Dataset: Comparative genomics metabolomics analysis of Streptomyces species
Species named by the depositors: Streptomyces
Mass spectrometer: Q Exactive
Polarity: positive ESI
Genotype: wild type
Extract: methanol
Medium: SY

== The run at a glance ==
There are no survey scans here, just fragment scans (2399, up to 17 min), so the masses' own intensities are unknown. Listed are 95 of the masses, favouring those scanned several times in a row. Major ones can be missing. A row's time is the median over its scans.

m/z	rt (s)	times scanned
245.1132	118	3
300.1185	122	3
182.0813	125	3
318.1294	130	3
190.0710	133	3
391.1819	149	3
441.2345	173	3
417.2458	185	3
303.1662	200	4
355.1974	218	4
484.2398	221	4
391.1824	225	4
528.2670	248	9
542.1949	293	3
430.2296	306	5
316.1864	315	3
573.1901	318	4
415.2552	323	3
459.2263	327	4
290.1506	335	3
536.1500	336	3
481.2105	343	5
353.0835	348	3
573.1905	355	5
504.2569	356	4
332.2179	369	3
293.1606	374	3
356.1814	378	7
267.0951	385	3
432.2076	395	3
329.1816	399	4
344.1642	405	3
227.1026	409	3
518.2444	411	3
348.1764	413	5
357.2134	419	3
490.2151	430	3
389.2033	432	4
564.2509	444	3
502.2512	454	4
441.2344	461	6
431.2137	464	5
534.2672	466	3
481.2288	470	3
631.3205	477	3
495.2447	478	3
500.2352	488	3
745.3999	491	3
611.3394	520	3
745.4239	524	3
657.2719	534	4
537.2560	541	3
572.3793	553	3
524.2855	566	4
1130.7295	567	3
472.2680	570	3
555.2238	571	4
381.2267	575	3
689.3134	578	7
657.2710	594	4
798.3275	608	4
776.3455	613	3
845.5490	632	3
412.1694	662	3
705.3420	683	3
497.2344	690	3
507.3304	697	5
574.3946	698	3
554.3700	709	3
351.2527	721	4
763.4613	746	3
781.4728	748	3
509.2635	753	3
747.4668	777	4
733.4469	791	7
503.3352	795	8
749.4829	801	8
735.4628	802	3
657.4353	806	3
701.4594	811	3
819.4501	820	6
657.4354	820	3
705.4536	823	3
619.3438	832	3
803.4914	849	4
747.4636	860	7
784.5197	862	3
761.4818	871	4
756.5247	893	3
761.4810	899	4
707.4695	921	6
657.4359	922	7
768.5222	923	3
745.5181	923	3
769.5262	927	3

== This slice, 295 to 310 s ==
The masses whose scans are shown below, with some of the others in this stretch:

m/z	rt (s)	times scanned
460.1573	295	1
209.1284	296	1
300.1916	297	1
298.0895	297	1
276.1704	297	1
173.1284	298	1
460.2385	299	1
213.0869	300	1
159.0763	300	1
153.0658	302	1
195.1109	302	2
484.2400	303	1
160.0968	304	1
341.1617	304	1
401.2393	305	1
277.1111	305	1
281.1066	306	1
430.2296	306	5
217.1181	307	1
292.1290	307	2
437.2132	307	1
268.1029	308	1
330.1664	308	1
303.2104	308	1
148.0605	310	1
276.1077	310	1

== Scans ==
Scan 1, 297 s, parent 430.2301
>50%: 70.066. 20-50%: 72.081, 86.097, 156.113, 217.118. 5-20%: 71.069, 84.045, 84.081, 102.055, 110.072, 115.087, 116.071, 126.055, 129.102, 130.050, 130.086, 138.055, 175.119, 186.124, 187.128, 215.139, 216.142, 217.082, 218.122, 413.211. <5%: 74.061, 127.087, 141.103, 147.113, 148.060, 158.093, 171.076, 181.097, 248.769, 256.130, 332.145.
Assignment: Ion C18H32N5O7+, likely [M+H]+ of C18H31N5O7; structure open. A better scan would help confirm this. (p = 0.91).
Fragment ions:
  70.066 C4H8N+
  72.081 C4H10N+
  74.061 C3H8NO+
  84.045 C4H6NO+
  84.081 C5H10N+
  86.097 C5H12N+
  102.055 C4H8NO2+
  110.072 C5H8N3+
  115.087 C5H11N2O+
  116.071 C5H10NO2+
  126.055 C6H8NO2+
  127.087 C6H11N2O+
  129.102 C6H13N2O+
  130.050 C5H8NO3+
  130.086 C6H12NO2+
  138.055 C7H8NO2+
  141.103 C7H13N2O+
  147.113 C6H15N2O2+
  148.060 C5H10NO4+
  156.113 C7H14N3O+
  175.119 C6H15N4O2+
  181.097 C9H13N2O2+
  186.124 C8H16N3O2+
  215.139 C10H19N2O3+
  217.082 C8H13N2O5+
  217.118 C9H17N2O4+
  256.130 C11H18N3O4+

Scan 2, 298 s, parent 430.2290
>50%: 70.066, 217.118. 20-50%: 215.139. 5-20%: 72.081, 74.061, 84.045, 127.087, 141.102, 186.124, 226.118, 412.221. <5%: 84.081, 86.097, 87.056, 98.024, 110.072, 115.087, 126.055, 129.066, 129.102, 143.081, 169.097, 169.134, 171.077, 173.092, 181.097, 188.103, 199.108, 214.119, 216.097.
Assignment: Ion C18H32N5O7+, likely [M+H]+ of C18H31N5O7; structure open. (p = 0.99).
Fragment ions:
  70.066 C4H8N+
  72.081 C4H10N+
  74.061 C3H8NO+
  84.045 C4H6NO+
  84.081 C5H10N+
  87.056 C3H7N2O+
  115.087 C5H11N2O+
  127.087 C6H11N2O+
  141.102 C7H13N2O+
  169.097 C8H13N2O2+
  173.092 C7H13N2O3+
  186.124 C8H16N3O2+
  215.139 C10H19N2O3+
  217.118 C9H17N2O4+
  226.118 C10H16N3O3+
  412.221 C18H30N5O6+

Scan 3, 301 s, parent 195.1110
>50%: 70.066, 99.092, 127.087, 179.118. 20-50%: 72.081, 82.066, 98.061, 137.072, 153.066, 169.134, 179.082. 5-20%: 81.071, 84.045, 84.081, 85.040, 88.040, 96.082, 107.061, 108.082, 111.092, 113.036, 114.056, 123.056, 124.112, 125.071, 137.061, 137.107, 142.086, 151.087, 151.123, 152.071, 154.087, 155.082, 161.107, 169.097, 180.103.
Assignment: Mass differences fit CO2 to 151.123. Low-mass fragments fit 155.082 C7H11N2O2+, 153.066 C7H9N2O2+, 142.086 C7H12NO2+, 127.087 C6H11N2O+, 125.071 C6H9N2O+, 124.112 C8H14N+, 111.092 C6H11N2+, 99.092 C5H11N2+, 98.061 C5H8NO+, 84.081 C5H10N+, 82.066 C5H8N+. No formula scored well. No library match.

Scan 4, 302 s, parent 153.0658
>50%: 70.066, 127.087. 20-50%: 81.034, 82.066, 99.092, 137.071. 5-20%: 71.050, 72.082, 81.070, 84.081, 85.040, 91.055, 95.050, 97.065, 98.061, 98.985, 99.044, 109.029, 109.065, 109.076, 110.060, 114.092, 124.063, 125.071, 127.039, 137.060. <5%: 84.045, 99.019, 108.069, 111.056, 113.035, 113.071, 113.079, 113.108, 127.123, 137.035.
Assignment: The ion is C7H9N2O2+. (p = 0.99).
Fragment ions:
  70.066 C4H8N+
  71.050 C4H7O+
  81.034 C5H5O+
  81.070 C6H9+
  82.066 C5H8N+
  85.040 C3H5N2O+
  95.050 C6H7O+
  97.065 C6H9O+
  98.061 C5H8NO+
  99.044 C5H7O2+
  109.029 C6H5O2+
  109.076 C6H9N2+
  110.060 C6H8NO+
  125.071 C6H9N2O+
  137.035 C6H5N2O2+

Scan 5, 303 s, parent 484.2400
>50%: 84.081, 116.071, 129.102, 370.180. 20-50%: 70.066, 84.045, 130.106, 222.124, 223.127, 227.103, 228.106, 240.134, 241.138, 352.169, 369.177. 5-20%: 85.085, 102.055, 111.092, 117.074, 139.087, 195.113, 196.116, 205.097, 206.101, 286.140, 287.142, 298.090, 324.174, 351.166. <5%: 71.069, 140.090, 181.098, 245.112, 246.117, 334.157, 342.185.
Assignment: Ion C21H34N5O8+, likely [M+H]+ of C21H33N5O8; structure open. (p = 0.90).
Fragment ions:
  70.066 C4H8N+
  84.045 C4H6NO+
  84.081 C5H10N+
  102.055 C4H8NO2+
  111.092 C6H11N2+
  116.071 C5H10NO2+
  129.102 C6H13N2O+
  139.087 C7H11N2O+
  181.098 C9H13N2O2+
  195.113 C10H15N2O2+
  205.097 C11H13N2O2+
  222.124 C11H16N3O2+
  227.103 C10H15N2O4+
  240.134 C11H18N3O3+
  286.140 C12H20N3O5+
  351.166 C16H23N4O5+
  369.177 C16H25N4O6+
Candidates, with the chance of each:
  NCCCCC(NC(=O)C1CCC(=O)N1)C(=O)NC(CCC(=O)O)C(=O)N1CCCC1C(=O)O as [M+H]+ (in silico) 10%
  NCCCCC(NC(=O)C(N)CCC(=O)O)C(=O)NC(CCC(=O)O)C(=O)N1CCCC1C(=O)O as [M+H-H2O]+ (in silico) 4%
  not listed 86%

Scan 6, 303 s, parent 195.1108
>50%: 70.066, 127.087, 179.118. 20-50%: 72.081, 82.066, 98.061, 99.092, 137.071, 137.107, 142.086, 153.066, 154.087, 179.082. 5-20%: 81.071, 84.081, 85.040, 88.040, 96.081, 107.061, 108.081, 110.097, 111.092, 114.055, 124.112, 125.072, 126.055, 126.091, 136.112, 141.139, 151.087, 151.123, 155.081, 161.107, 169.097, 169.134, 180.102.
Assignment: Low-mass fragments fit 151.087 C8H11N2O+, 142.086 C7H12NO2+, 137.107 C8H13N2+, 127.087 C6H11N2O+, 126.091 C7H12NO+, 124.112 C8H14N+, 114.055 C5H8NO2+, 111.092 C6H11N2+, 110.097 C7H12N+, 99.092 C5H11N2+, 98.061 C5H8NO+, 96.081 C6H10N+, 85.040 C3H5N2O+, 84.081 C5H10N+, 82.066 C5H8N+. No formula scored well. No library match.

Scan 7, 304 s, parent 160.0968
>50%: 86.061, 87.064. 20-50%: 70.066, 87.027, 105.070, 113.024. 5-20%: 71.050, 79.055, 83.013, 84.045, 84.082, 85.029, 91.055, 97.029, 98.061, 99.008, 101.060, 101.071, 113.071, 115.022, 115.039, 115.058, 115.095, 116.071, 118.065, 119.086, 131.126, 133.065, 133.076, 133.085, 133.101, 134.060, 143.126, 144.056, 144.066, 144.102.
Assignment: The ion is C7H14NO3+. Some main peaks are unassigned, so the spectrum may be mixed.

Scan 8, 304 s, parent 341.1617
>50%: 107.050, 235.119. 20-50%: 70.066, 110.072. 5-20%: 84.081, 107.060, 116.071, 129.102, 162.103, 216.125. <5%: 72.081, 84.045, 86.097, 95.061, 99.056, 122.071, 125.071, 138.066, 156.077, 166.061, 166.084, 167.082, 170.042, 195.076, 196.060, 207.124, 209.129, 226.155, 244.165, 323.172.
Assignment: Low-mass fragments fit 162.103 C9H12N3+, 129.102 C6H13N2O+, 116.071 C5H10NO2+, 110.072 C5H8N3+, 107.060 C6H7N2+, 107.050 C7H7O+. Often a marker: 110.072 (histidine immonium); isomers are possible. No formula scored well. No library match.

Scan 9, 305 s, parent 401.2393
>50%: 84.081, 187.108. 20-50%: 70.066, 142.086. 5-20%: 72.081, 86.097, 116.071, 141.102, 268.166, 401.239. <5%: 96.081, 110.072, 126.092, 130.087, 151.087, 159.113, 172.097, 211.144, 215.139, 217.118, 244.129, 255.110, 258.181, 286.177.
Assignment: Ion C18H33N4O6+, likely [M+H]+ of C18H32N4O6; structure open. (p = 1.00).
Fragment ions:
  70.066 C4H8N+
  72.081 C4H10N+
  84.081 C5H10N+
  86.097 C5H12N+
  116.071 C5H10NO2+
  141.102 C7H13N2O+
  142.086 C7H12NO2+
  159.113 C7H15N2O2+
  187.108 C8H15N2O3+
  215.139 C10H19N2O3+
  217.118 C9H17N2O4+
  268.166 C13H22N3O3+
  401.239 C18H33N4O6+ (precursor)
Candidates for C18H32N4O6 [M+H]+, with the chance of each:
  CC(C)C(NC(=O)C(N)CCCCNCC(=O)O)C(=O)N1CCCC1C(=O)O (in silico) 18%
  not listed 82%

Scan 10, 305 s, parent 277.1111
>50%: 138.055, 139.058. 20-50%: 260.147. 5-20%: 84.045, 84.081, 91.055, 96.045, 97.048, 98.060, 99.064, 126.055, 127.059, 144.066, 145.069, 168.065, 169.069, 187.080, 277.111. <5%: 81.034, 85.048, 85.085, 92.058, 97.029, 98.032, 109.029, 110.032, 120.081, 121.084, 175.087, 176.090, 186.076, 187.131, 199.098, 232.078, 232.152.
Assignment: The ion is C11H18NO7+. What was isolated is the M+1 isotope of that ion.

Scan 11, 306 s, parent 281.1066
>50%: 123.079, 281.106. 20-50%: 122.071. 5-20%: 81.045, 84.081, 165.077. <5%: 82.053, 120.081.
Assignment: Tentatively Cc1ncc(Cn2c(C)c(CCO)sc2=O)c(N)n1 (C12H16N4O2S, [M+H]+). (p = 0.66).
Fragment ions:
  81.045 C4H5N2+
  84.081 C5H10N+
  122.071 C6H8N3+
  123.079 C6H9N3+•
  165.077 C7H9N4O+
  281.106 C12H17N4O2S+ (precursor)
Candidates for C12H16N4O2S [M+H]+, with the chance of each:
  Cc1ncc(Cn2c(C)c(CCO)sc2=O)c(N)n1 66%
  not listed 34%

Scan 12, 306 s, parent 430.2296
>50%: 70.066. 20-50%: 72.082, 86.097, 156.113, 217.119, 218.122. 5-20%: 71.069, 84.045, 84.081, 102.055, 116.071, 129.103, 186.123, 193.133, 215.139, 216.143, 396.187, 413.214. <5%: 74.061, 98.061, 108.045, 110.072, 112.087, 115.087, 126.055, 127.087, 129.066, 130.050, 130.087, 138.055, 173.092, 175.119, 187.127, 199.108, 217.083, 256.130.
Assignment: Ion C18H32N5O7+, likely [M+H]+ of C18H31N5O7; structure open. A better scan would help confirm this. (p = 0.90).
Fragment ions:
  70.066 C4H8N+
  72.082 C4H10N+
  74.061 C3H8NO+
  84.045 C4H6NO+
  84.081 C5H10N+
  86.097 C5H12N+
  102.055 C4H8NO2+
  108.045 C6H6NO+
  115.087 C5H11N2O+
  116.071 C5H10NO2+
  126.055 C6H8NO2+
  127.087 C6H11N2O+
  129.103 C6H13N2O+
  130.050 C5H8NO3+
  138.055 C7H8NO2+
  156.113 C7H14N3O+
  175.119 C6H15N4O2+
  186.123 C8H16N3O2+
  193.133 C11H17N2O+
  215.139 C10H19N2O3+
  217.119 C9H17N2O4+
  256.130 C11H18N3O4+
  396.187 C17H26N5O6+

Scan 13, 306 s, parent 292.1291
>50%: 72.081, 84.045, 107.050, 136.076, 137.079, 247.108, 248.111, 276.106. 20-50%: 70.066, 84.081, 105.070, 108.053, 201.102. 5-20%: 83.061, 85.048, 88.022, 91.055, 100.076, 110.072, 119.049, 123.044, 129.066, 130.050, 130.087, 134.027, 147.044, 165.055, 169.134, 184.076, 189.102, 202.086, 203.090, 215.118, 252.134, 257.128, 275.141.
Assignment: Ion C14H18N3O4+, likely [M+H]+ of C14H17N3O4; structure open. (p = 0.85).
Fragment ions:
  70.066 C4H8N+
  72.081 C4H10N+
  83.061 C4H7N2+
  84.045 C4H6NO+
  84.081 C5H10N+
  91.055 C7H7+
  100.076 C5H10NO+
  105.070 C8H9+
  107.050 C7H7O+
  110.072 C5H8N3+
  119.049 C8H7O+
  123.044 C7H7O2+
  129.066 C5H9N2O2+
  130.050 C5H8NO3+
  130.087 C6H12NO2+
  136.076 C8H10NO+
  147.044 C9H7O2+
  165.055 C9H9O3+
  184.076 C12H10NO+
  189.102 C11H13N2O+
  201.102 C12H13N2O+
  202.086 C12H12NO2+
  215.118 C13H15N2O+
  247.108 C13H15N2O3+
Candidates for C14H17N3O4 [M+H]+, with the chance of each:
  NC(=O)CCC1NC(=O)C(Cc2ccc(O)cc2)NC1=O (in silico) 10%
  not listed 90%

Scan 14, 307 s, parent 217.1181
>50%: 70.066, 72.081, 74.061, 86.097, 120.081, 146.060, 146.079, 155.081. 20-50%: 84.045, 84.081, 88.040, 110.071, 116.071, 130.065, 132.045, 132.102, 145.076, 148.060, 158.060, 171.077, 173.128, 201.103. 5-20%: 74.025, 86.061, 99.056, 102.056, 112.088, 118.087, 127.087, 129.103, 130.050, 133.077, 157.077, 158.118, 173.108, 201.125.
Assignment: The ion is C9H17N2O4+. (p = 0.98). Class: Carboxylic acids and derivatives. Possibly formed in the source.
Fragment ions:
  70.066 C4H8N+
  72.081 C4H10N+
  74.025 C2H4NO2+
  74.061 C3H8NO+
  84.045 C4H6NO+
  84.081 C5H10N+
  86.061 C4H8NO+
  86.097 C5H12N+
  88.040 C3H6NO2+
  99.056 C4H7N2O+
  102.056 C4H8NO2+
  116.071 C5H10NO2+
  118.087 C5H12NO2+
  120.081 C8H10N+
  127.087 C6H11N2O+
  129.103 C6H13N2O+
  130.050 C5H8NO3+
  132.045 C8H6NO+
  132.102 C6H14NO2+
  133.077 C8H9N2+
  145.076 C9H9N2+
  146.060 C9H8NO+
  148.060 C5H10NO4+
  155.081 C7H11N2O2+
  158.118 C8H16NO2+
  171.077 C7H11N2O3+

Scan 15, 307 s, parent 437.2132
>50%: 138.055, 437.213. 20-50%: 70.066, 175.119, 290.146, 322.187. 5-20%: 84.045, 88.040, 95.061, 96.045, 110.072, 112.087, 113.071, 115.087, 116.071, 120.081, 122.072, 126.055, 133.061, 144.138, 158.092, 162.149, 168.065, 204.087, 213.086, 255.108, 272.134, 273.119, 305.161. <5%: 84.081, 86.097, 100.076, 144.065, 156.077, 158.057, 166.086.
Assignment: Tentatively Asp-Arg-Phe, NC(N)=NCCCC(NC(=O)C(N)CC(=O)O)C(=O)NC(Cc1ccccc1)C(=O)O or a related isomer (C19H28N6O6, [M+H]+). (p = 0.56).
Fragment ions:
  70.066 C4H8N+
  84.045 C4H6NO+
  84.081 C5H10N+
  86.097 C5H12N+
  88.040 C3H6NO2+
  95.061 C5H7N2+
  96.045 C5H6NO+
  100.076 C5H10NO+
  110.072 C5H8N3+
  112.087 C5H10N3+
  113.071 C5H9N2O+
  115.087 C5H11N2O+
  116.071 C5H10NO2+
  120.081 C8H10N+
  122.072 C6H8N3+
  126.055 C6H8NO2+
  133.061 C4H9N2O3+
  138.055 C7H8NO2+
  144.065 C6H10NO3+
  144.138 C8H18NO+
  156.077 C6H10N3O2+
  158.057 C5H8N3O3+
  162.149 C8H20NO2+
  166.086 C9H12NO2+
  168.065 C8H10NO3+
  175.119 C6H15N4O2+
  204.087 C8H14NO5+
  255.108 C10H15N4O4+
  273.119 C10H17N4O5+
  290.146 C10H20N5O5+
  305.161 C15H21N4O3+
  322.187 C15H24N5O3+
  437.213 C19H29N6O6+ (precursor)

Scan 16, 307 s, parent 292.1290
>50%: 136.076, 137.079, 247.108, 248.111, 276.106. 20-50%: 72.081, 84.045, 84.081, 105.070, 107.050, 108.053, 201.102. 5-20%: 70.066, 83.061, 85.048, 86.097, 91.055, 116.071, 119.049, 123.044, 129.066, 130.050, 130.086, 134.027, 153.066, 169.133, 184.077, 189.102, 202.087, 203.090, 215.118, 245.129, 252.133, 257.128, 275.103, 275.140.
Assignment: Ion C14H18N3O4+, likely [M+H]+ of C14H17N3O4; structure open. (p = 0.85). Class: Carboxylic acids and derivatives.
Fragment ions:
  70.066 C4H8N+
  72.081 C4H10N+
  83.061 C4H7N2+
  84.045 C4H6NO+
  84.081 C5H10N+
  86.097 C5H12N+
  91.055 C7H7+
  105.070 C8H9+
  107.050 C7H7O+
  116.071 C5H10NO2+
  119.049 C8H7O+
  123.044 C7H7O2+
  129.066 C5H9N2O2+
  130.050 C5H8NO3+
  130.086 C6H12NO2+
  136.076 C8H10NO+
  153.066 C7H9N2O2+
  184.077 C12H10NO+
  189.102 C11H13N2O+
  201.102 C12H13N2O+
  202.087 C12H12NO2+
  215.118 C13H15N2O+
  247.108 C13H15N2O3+
  275.103 C14H15N2O4+
Candidates for C14H17N3O4 [M+H]+, with the chance of each:
  NC(=O)CCC1NC(=O)C(Cc2ccc(O)cc2)NC1=O (in silico) 10%
  not listed 90%

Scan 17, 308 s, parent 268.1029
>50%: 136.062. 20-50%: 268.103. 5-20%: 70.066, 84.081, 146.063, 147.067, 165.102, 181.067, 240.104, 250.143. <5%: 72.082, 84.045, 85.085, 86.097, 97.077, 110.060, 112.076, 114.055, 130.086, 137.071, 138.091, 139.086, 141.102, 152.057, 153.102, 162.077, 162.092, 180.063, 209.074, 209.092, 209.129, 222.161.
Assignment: Mass differences fit C5H8O4 to 136.062. Low-mass fragments fit 147.067 C7H7N4+, 136.062 C5H6N5+. Often a marker: 136.062 (protonated adenine); isomers are possible. No formula scored well. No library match.

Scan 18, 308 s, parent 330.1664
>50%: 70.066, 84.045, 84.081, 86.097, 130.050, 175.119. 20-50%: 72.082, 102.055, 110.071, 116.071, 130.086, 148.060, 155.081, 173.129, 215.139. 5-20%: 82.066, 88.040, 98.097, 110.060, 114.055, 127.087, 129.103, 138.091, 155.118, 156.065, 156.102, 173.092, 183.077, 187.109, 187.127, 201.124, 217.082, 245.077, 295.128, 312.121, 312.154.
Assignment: Mass differences fit C5H7NO3 to 201.124, C8H13NO5 to 127.087. Low-mass fragments fit 173.129 C8H17N2O2+, 173.092 C7H13N2O3+, 156.102 C8H14NO2+, 155.118 C8H15N2O+, 155.081 C7H11N2O2+, 148.060 C5H10NO4+, 138.091 C8H12NO+, 130.086 C6H12NO2+, 130.050 C5H8NO3+, 129.103 C6H13N2O+, 127.087 C6H11N2O+, 116.071 C5H10NO2+, 114.055 C5H8NO2+, 110.071 C5H8N3+, 110.060 C6H8NO+, 102.055 C4H8NO2+, 98.097 C6H12N+, 88.040 C3H6NO2+, 86.097 C5H12N+, 84.081 C5H10N+, 84.045 C4H6NO+. Often a marker: 110.071 (histidine immonium), 86.097 (leucine or isoleucine immonium), 84.081 (lysine or pipecolate immonium); isomers are possible. No formula scored well. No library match.

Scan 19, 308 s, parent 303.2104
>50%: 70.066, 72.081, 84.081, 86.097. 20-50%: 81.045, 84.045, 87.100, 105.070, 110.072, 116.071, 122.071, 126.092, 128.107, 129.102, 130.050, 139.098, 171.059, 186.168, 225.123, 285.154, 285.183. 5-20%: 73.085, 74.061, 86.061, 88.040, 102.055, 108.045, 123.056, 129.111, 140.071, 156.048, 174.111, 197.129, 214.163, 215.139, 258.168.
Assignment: Low-mass fragments fit 129.102 C6H13N2O+, 128.107 C7H14NO+, 126.092 C7H12NO+, 116.071 C5H10NO2+, 105.070 C8H9+, 102.055 C4H8NO2+, 88.040 C3H6NO2+, 86.097 C5H12N+, 86.061 C4H8NO+, 84.081 C5H10N+, 84.045 C4H6NO+, 81.045 C4H5N2+. Often a marker: 86.097 (leucine or isoleucine immonium), 84.081 (lysine or pipecolate immonium), 84.045 (glutamate or glutamine fragment); isomers are possible. No formula scored well. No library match.

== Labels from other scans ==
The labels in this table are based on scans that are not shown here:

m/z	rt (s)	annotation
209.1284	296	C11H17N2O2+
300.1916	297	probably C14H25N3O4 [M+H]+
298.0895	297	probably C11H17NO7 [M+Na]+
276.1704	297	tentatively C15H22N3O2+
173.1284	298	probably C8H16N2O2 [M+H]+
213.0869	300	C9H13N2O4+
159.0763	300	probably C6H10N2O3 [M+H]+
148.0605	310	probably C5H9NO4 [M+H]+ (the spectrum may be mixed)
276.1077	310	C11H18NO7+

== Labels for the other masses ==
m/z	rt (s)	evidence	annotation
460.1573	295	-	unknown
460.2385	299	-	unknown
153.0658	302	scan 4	C7H9N2O2+
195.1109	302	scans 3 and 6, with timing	probably [M+Na]+ of the molecule that gives 173.1284 (C8H16N2O2)
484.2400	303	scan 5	probably C21H33N5O8 [M+H]+
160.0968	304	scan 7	probably C7H14NO3+ (the spectrum may be mixed)
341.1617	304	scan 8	unknown
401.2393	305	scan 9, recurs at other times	probably C18H32N4O6 [M+H]+ (perhaps background, or a peak's tail)
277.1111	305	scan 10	perhaps an isotope peak of C11H18NO7+
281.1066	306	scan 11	tentatively Cc1ncc(Cn2c(C)c(CCO)sc2=O)c(N)n1, C12H16N4O2S [M+H]+
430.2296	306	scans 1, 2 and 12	probably C18H31N5O7 [M+H]+
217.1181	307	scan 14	C9H17N2O4+
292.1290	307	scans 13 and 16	probably C14H17N3O4 [M+H]+
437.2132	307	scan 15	tentatively Asp-Arg-Phe or an isomer, C19H28N6O6 [M+H]+
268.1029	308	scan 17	unknown
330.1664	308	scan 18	unknown
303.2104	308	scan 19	unknown

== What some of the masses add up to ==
- At 298 s, 2 masses probably come from one molecule, C8H16N2O2: 173.1284 [M+H]+ and 195.1109 [M+Na]+.